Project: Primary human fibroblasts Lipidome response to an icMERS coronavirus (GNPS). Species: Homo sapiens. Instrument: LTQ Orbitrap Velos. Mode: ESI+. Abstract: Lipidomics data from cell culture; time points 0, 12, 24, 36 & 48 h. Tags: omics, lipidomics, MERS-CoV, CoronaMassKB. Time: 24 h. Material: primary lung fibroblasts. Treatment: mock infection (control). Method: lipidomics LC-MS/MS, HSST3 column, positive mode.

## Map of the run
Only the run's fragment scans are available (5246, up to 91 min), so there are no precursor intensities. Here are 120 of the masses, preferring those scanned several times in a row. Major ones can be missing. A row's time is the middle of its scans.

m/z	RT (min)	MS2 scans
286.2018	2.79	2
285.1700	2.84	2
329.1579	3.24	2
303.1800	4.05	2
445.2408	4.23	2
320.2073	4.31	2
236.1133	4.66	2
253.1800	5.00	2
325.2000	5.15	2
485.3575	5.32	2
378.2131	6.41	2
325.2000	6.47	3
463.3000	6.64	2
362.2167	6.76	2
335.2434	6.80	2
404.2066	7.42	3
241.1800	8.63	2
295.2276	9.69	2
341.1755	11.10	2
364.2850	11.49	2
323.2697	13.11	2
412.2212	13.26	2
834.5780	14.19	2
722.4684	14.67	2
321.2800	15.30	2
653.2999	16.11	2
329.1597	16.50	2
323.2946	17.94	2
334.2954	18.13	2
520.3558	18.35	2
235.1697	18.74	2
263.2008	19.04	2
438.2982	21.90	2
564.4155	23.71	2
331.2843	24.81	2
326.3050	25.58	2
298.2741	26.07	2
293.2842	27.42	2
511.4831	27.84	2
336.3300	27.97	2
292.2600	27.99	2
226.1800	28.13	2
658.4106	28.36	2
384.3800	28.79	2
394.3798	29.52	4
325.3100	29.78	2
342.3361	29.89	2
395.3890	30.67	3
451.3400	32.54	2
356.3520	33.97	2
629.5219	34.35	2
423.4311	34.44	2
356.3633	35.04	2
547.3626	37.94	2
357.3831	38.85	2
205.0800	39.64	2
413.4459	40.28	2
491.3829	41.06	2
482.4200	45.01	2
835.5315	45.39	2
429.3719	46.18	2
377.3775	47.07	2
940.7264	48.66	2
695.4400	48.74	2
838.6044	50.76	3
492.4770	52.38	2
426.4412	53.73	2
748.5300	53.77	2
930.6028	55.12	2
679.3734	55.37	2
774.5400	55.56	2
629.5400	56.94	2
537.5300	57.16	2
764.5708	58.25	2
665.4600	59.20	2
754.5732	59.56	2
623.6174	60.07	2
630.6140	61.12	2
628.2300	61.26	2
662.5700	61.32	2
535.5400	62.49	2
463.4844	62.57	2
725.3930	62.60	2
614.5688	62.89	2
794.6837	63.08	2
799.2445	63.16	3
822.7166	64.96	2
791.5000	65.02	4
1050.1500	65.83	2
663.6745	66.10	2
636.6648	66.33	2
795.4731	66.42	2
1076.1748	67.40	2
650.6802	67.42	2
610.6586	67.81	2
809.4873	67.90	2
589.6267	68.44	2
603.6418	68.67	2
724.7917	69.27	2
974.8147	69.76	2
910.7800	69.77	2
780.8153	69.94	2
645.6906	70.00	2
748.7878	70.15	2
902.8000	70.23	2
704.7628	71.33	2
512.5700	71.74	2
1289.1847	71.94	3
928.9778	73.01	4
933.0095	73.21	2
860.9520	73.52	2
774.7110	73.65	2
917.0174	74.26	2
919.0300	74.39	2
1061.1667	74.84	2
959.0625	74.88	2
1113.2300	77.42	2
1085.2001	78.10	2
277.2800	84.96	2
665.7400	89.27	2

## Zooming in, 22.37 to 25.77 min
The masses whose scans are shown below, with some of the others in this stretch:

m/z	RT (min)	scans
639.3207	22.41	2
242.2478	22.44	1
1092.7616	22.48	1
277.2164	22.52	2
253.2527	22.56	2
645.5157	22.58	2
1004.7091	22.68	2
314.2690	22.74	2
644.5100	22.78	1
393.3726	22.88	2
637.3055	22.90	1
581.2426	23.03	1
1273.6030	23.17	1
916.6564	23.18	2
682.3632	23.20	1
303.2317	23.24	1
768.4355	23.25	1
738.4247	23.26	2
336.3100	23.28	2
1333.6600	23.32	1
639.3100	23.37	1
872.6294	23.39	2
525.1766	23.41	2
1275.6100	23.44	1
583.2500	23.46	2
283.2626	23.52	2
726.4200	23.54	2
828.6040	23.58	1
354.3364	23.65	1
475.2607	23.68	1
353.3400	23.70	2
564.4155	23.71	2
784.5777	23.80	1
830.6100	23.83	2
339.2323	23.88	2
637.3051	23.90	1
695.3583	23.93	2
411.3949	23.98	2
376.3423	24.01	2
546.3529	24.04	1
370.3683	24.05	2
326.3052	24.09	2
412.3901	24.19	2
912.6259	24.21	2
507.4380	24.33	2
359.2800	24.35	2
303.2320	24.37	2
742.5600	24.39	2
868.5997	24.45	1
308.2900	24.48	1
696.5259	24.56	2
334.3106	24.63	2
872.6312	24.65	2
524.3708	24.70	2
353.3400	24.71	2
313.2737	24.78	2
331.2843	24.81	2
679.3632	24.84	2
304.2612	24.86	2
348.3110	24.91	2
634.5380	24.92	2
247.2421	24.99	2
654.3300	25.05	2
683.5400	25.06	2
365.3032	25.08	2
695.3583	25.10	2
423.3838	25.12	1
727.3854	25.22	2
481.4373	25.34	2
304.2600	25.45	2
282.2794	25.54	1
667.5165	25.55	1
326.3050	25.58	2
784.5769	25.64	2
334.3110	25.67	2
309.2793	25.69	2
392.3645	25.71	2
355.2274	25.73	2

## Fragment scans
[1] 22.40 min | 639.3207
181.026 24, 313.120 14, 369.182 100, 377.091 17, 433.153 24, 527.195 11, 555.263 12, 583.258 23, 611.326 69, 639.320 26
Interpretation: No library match. Formula candidates: C42H43N2O4+, score 0.22. Mass differences fit CO to 611.326, C4H8 to 583.258.

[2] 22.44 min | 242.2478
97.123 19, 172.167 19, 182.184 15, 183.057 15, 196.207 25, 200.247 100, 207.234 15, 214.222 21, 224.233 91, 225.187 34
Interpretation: Best ion formula, uncertain: C15H32NO+. This scan alone may not settle the call.

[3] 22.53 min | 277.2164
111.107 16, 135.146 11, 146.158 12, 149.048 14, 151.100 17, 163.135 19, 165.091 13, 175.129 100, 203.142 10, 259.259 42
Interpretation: Composition C18H29O2+; not identified further. This scan alone may not settle the call. Some main peaks are unassigned, so the spectrum may be mixed.

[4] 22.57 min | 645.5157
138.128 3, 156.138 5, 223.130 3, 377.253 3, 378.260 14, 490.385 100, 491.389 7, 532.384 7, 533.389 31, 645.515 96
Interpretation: Likely inorganic or metal-containing ion. This scan alone may not settle the call.

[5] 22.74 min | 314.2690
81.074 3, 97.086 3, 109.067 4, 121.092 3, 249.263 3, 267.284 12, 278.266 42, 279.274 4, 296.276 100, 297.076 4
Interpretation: Composition C18H36NO3+; not identified further. This scan alone may not settle the call. Some main peaks are unassigned, so the spectrum may be mixed.

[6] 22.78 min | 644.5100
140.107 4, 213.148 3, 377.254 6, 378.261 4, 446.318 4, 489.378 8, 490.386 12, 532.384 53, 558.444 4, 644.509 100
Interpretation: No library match. Formula candidates: C36H70NO8+, score 0.31.

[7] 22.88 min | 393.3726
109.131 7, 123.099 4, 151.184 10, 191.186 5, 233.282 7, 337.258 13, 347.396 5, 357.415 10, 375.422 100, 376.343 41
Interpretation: Best ion formula, uncertain: C26H49O2+. This scan alone may not settle the call. Some main peaks are unassigned, so the spectrum may be mixed.

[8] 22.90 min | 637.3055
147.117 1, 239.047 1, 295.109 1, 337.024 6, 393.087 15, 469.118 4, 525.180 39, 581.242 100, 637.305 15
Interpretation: Best ion formula, uncertain: C33H51O8P2+. This ion alone may not settle the call.
Assigned peaks:
637.305 = precursor
581.242 = C29H43O8P2+
525.180 = C25H35O8P2+
469.118 = C21H27O8P2+
393.087 = C15H23O8P2+

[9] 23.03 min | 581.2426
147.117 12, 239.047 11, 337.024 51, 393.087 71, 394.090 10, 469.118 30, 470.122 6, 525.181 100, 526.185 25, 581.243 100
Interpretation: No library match. No confident formula. Mass differences fit C4H8 to 525.181. Low-mass fragments fit 147.117 C11H15+.

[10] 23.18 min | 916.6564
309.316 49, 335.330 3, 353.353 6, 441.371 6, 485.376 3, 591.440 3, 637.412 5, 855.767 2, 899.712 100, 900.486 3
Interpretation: Best ion formula, uncertain: C46H94NO16+. This scan alone may not settle the call. Some main peaks are unassigned, so the spectrum may be mixed.

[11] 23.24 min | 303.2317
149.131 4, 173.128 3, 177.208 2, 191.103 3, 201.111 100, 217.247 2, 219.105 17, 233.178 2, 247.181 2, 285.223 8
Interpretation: Composition C20H31O2+; not identified further. This scan alone may not settle the call. Some main peaks are unassigned, so the spectrum may be mixed.

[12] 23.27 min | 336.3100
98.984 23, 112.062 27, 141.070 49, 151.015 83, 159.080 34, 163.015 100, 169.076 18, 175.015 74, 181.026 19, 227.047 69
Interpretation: Composition C19H38N5+; not identified further. This scan alone may not settle the call. Some main peaks are unassigned, so the spectrum may be mixed.

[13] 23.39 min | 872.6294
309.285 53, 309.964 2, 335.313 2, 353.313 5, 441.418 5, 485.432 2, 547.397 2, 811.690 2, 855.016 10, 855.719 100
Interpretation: Composition C44H90NO15+; not identified further. This scan alone may not settle the call. Some main peaks are unassigned, so the spectrum may be mixed.

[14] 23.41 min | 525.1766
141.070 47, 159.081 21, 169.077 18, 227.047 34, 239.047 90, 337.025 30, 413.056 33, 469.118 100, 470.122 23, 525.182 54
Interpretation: Best ion formula, uncertain: C25H35O8P2+. This scan alone may not settle the call.
Possible structures for C25H34O8P2 [M+H]+ (probability):
CC(C)(C)c1ccc(OP2(=O)OCC3(CO2)COP(=O)(Oc2ccc(C(C)(C)C)cc2)OC3)cc1 (in silico): 0.08
CC(C)(C)c1ccccc1OP1(=O)OCC2(CO1)COP(=O)(Oc1ccccc1C(C)(C)C)OC2 (in silico): 0.03
something else: 0.89
Assigned peaks:
525.182 = precursor
469.118 = C21H27O8P2+
413.056 = C17H19O8P2+
337.025 = C11H15O8P2+
159.081 = C11H11O+
141.070 = C11H9+

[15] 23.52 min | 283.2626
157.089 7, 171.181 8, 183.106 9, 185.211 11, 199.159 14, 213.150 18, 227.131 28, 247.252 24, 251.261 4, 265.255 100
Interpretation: Tentatively the lipid FA 18:1 (C18H34O2, [M+H]+).
Assigned peaks:
265.255 = C18H33O+

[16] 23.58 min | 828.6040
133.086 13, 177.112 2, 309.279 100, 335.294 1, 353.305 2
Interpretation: [M+NH4]+ of C42H82O14; a weak lead is CCCCCCCCC=CCCCCCCCC(=O)OCCOCCOCCOCCOCCOCCOCCOCCOCCOCCOCCOCCO or something close to it.
Possible structures for C42H82O14 [M+NH4]+ (probability):
CCCCCCCCC=CCCCCCCCC(=O)OCCOCCOCCOCCOCCOCCOCCOCCOCCOCCOCCOCCO: 0.30
CCCCCCCCC=CCCCCCCCC(=O)C(O)COCCOCCOCCOCCOCCOCCOCCOCCOCCOCCOCCO: 0.13
something else: 0.57
Assigned peaks:
309.279 = C20H37O2+
133.086 = C6H13O3+

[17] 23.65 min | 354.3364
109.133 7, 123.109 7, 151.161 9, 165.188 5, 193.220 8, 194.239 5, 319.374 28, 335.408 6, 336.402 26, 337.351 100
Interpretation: Composition C22H44NO2+; not identified further. This scan alone may not settle the call. Some main peaks are unassigned, so the spectrum may be mixed.

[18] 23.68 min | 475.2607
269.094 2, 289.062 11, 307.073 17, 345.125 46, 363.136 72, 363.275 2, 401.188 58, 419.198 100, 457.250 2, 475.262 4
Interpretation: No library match. Formula candidates: C26H39N2O4S+, score 0.27; C29H35N2O4+, score 0.12. Mass differences fit C4H8 to 419.198.

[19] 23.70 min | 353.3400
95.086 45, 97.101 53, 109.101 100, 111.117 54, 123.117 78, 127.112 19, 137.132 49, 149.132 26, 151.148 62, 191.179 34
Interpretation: C23H45O2+; most likely C23H44O2 as [M+H]+. No structure assigned. This scan alone may not settle the call.
Assigned peaks:
191.179 = C14H23+
151.148 = C11H19+
149.132 = C11H17+
137.132 = C10H17+
127.112 = C8H15O+
123.117 = C9H15+
111.117 = C8H15+
109.101 = C8H13+
97.101 = C7H13+
95.086 = C7H11+

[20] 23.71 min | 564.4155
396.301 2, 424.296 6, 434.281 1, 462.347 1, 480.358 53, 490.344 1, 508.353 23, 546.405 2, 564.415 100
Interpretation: Best ion formula, uncertain: C35H54N3O3+.
Assigned peaks:
564.415 = precursor
508.353 = C31H46N3O3+
424.296 = C26H38N3O2+

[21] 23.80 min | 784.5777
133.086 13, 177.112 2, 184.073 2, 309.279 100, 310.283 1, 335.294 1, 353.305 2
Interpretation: C40H82NO13+; most likely C40H78O13 as [M+NH4]+. No structure assigned.
Possible structures for C40H78O13 [M+NH4]+ (probability):
CCCCCCCCC=CCCCCCCCC(=O)OCCOCCOCCOCCOCCOCCOCCOCCOCCOCCOCCO (in silico): 0.18
something else: 0.82
Assigned peaks:
309.279 = C20H37O2+
133.086 = C6H13O3+

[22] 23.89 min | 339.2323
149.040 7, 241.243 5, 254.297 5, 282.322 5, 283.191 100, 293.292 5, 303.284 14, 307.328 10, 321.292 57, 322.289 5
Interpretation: Composition C23H31O2+; not identified further. This scan alone may not settle the call. Some main peaks are unassigned, so the spectrum may be mixed.

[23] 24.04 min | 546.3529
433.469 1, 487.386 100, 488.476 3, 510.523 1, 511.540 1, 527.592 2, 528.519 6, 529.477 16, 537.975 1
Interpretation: Composition C26H54NNaO7P+; not identified further. This scan alone may not settle the call.

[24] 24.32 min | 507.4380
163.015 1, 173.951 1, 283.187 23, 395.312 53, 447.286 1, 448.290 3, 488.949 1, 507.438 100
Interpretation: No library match. Formula candidates: C30H60NaO4+, score 0.09.

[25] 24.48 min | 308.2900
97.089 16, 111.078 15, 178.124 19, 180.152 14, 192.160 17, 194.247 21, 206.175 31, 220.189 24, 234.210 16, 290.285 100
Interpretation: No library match. No confident formula.

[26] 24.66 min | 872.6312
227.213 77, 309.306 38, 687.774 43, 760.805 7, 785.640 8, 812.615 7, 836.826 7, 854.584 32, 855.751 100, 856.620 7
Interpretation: Composition C44H90NO15+; not identified further. This scan alone may not settle the call. Some main peaks are unassigned, so the spectrum may be mixed.

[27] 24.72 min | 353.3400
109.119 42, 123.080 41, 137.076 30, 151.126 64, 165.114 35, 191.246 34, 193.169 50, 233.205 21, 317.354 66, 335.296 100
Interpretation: Composition C23H45O2+; not identified further. This scan alone may not settle the call. Some main peaks are unassigned, so the spectrum may be mixed.

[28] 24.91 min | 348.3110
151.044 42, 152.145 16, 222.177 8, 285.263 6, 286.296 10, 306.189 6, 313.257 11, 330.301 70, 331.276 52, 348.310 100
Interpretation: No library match. No confident formula. Mass differences fit H2O to 330.301.

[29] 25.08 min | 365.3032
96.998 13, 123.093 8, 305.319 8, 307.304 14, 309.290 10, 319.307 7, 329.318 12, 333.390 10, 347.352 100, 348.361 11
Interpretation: Composition C23H41O3+; not identified further. This scan alone may not settle the call.

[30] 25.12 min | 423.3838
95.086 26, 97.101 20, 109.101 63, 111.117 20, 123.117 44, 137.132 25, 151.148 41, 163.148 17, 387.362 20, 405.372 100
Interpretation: Composition C27H51O3+; not identified further.
Assigned peaks:
405.372 = C27H49O2+
387.362 = C27H47O+
163.148 = C12H19+
151.148 = C11H19+
137.132 = C10H17+
123.117 = C9H15+
111.117 = C8H15+
109.101 = C8H13+
97.101 = C7H13+
95.086 = C7H11+

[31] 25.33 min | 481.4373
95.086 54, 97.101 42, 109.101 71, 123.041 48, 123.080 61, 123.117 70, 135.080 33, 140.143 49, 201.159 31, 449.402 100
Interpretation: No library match. Formula candidates: C29H57N2O3+, score 0.11. Low-mass fragments fit 140.143 C9H18N+, 123.117 C9H15+, 109.101 C8H13+, 97.101 C7H13+, 95.086 C7H11+.

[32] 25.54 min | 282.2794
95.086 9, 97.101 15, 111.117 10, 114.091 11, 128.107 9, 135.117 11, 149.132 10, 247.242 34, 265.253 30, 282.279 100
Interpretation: FA 18:1 amide, C18H35NO, [M+H]+ (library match).
Assigned peaks:
282.279 = precursor
265.253 = C18H33O+
247.242 = C18H31+
149.132 = C11H17+
135.117 = C10H15+
128.107 = C7H14NO+
114.091 = C6H12NO+
111.117 = C8H15+
97.101 = C7H13+
95.086 = C7H11+

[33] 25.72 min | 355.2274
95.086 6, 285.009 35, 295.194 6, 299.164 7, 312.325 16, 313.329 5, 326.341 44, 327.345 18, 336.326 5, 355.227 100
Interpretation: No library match. No confident formula. Mass differences fit C4H8 to 299.164. Low-mass fragments fit 95.086 C7H11+.

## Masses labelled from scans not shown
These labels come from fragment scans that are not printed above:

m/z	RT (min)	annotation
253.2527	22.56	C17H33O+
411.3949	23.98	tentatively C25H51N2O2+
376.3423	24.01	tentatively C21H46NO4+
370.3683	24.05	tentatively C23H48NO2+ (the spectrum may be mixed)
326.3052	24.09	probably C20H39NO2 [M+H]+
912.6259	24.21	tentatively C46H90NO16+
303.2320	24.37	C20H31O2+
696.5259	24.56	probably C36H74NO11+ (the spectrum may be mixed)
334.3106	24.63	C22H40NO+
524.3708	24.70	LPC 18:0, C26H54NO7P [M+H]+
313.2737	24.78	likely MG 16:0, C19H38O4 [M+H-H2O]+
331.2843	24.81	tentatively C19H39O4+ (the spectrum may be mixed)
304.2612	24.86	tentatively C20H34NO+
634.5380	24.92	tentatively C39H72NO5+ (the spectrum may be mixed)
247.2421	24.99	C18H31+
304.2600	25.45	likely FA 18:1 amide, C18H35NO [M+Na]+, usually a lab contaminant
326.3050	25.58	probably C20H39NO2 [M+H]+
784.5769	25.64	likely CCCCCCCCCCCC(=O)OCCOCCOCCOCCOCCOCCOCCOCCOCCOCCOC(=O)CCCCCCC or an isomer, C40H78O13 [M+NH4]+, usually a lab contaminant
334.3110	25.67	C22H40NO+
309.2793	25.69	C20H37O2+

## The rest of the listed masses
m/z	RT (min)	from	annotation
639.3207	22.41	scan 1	unassigned
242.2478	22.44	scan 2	tentatively C15H32NO+
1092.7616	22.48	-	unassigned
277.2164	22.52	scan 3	probably C18H29O2+ (the spectrum may be mixed)
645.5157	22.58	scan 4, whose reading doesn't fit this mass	unassigned
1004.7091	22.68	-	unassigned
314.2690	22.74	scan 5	probably C18H36NO3+ (the spectrum may be mixed)
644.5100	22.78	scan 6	unassigned
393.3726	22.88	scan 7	tentatively C26H49O2+ (the spectrum may be mixed)
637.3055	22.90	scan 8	tentatively C33H51O8P2+
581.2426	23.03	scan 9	unassigned
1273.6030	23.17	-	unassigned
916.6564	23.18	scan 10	tentatively C46H94NO16+ (the spectrum may be mixed)
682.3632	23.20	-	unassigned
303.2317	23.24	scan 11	probably C20H31O2+ (the spectrum may be mixed)
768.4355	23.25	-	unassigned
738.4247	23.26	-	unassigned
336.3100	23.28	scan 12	probably C19H38N5+ (the spectrum may be mixed)
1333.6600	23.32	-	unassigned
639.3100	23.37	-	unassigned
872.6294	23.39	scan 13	probably C44H90NO15+ (the spectrum may be mixed)
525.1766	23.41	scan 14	tentatively C25H35O8P2+
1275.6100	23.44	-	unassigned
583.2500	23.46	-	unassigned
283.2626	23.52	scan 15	tentatively FA 18:1, C18H34O2 [M+H]+
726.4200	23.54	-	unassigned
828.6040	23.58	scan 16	tentatively CCCCCCCCC=CCCCCCCCC(=O)OCCOCCOCCOCCOCCOCCOCCOCCOCCOCCOCCOCCO or an isomer, C42H82O14 [M+NH4]+, usually a lab contaminant
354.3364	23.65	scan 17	probably C22H44NO2+ (the spectrum may be mixed)
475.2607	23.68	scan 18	unassigned
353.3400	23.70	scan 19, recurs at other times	probably C23H44O2 [M+H]+ (perhaps background, or a peak's tail)
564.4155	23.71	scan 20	tentatively C35H54N3O3+
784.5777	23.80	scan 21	probably C40H78O13 [M+NH4]+
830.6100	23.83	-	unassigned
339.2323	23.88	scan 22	probably C23H31O2+ (the spectrum may be mixed)
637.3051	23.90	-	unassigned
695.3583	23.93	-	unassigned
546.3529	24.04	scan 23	probably C26H54NNaO7P+
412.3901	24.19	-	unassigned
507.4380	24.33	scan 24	unassigned
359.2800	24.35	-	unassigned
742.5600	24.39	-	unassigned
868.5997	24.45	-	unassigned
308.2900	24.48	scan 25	unassigned
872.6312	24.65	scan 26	probably C44H90NO15+ (the spectrum may be mixed)
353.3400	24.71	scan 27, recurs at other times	probably C23H45O2+ (the spectrum may be mixed) (perhaps background, or a peak's tail)
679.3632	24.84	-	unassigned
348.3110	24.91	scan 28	unassigned
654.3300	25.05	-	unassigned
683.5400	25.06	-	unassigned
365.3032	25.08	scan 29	probably C23H41O3+
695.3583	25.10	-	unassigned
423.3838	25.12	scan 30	C27H51O3+
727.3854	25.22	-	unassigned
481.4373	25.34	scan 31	unassigned
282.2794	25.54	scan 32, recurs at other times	putatively FA 18:1 amide, C18H35NO [M+H]+, usually a lab contaminant (perhaps background, or a peak's tail)
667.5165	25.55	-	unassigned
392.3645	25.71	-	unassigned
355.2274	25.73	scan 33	unassigned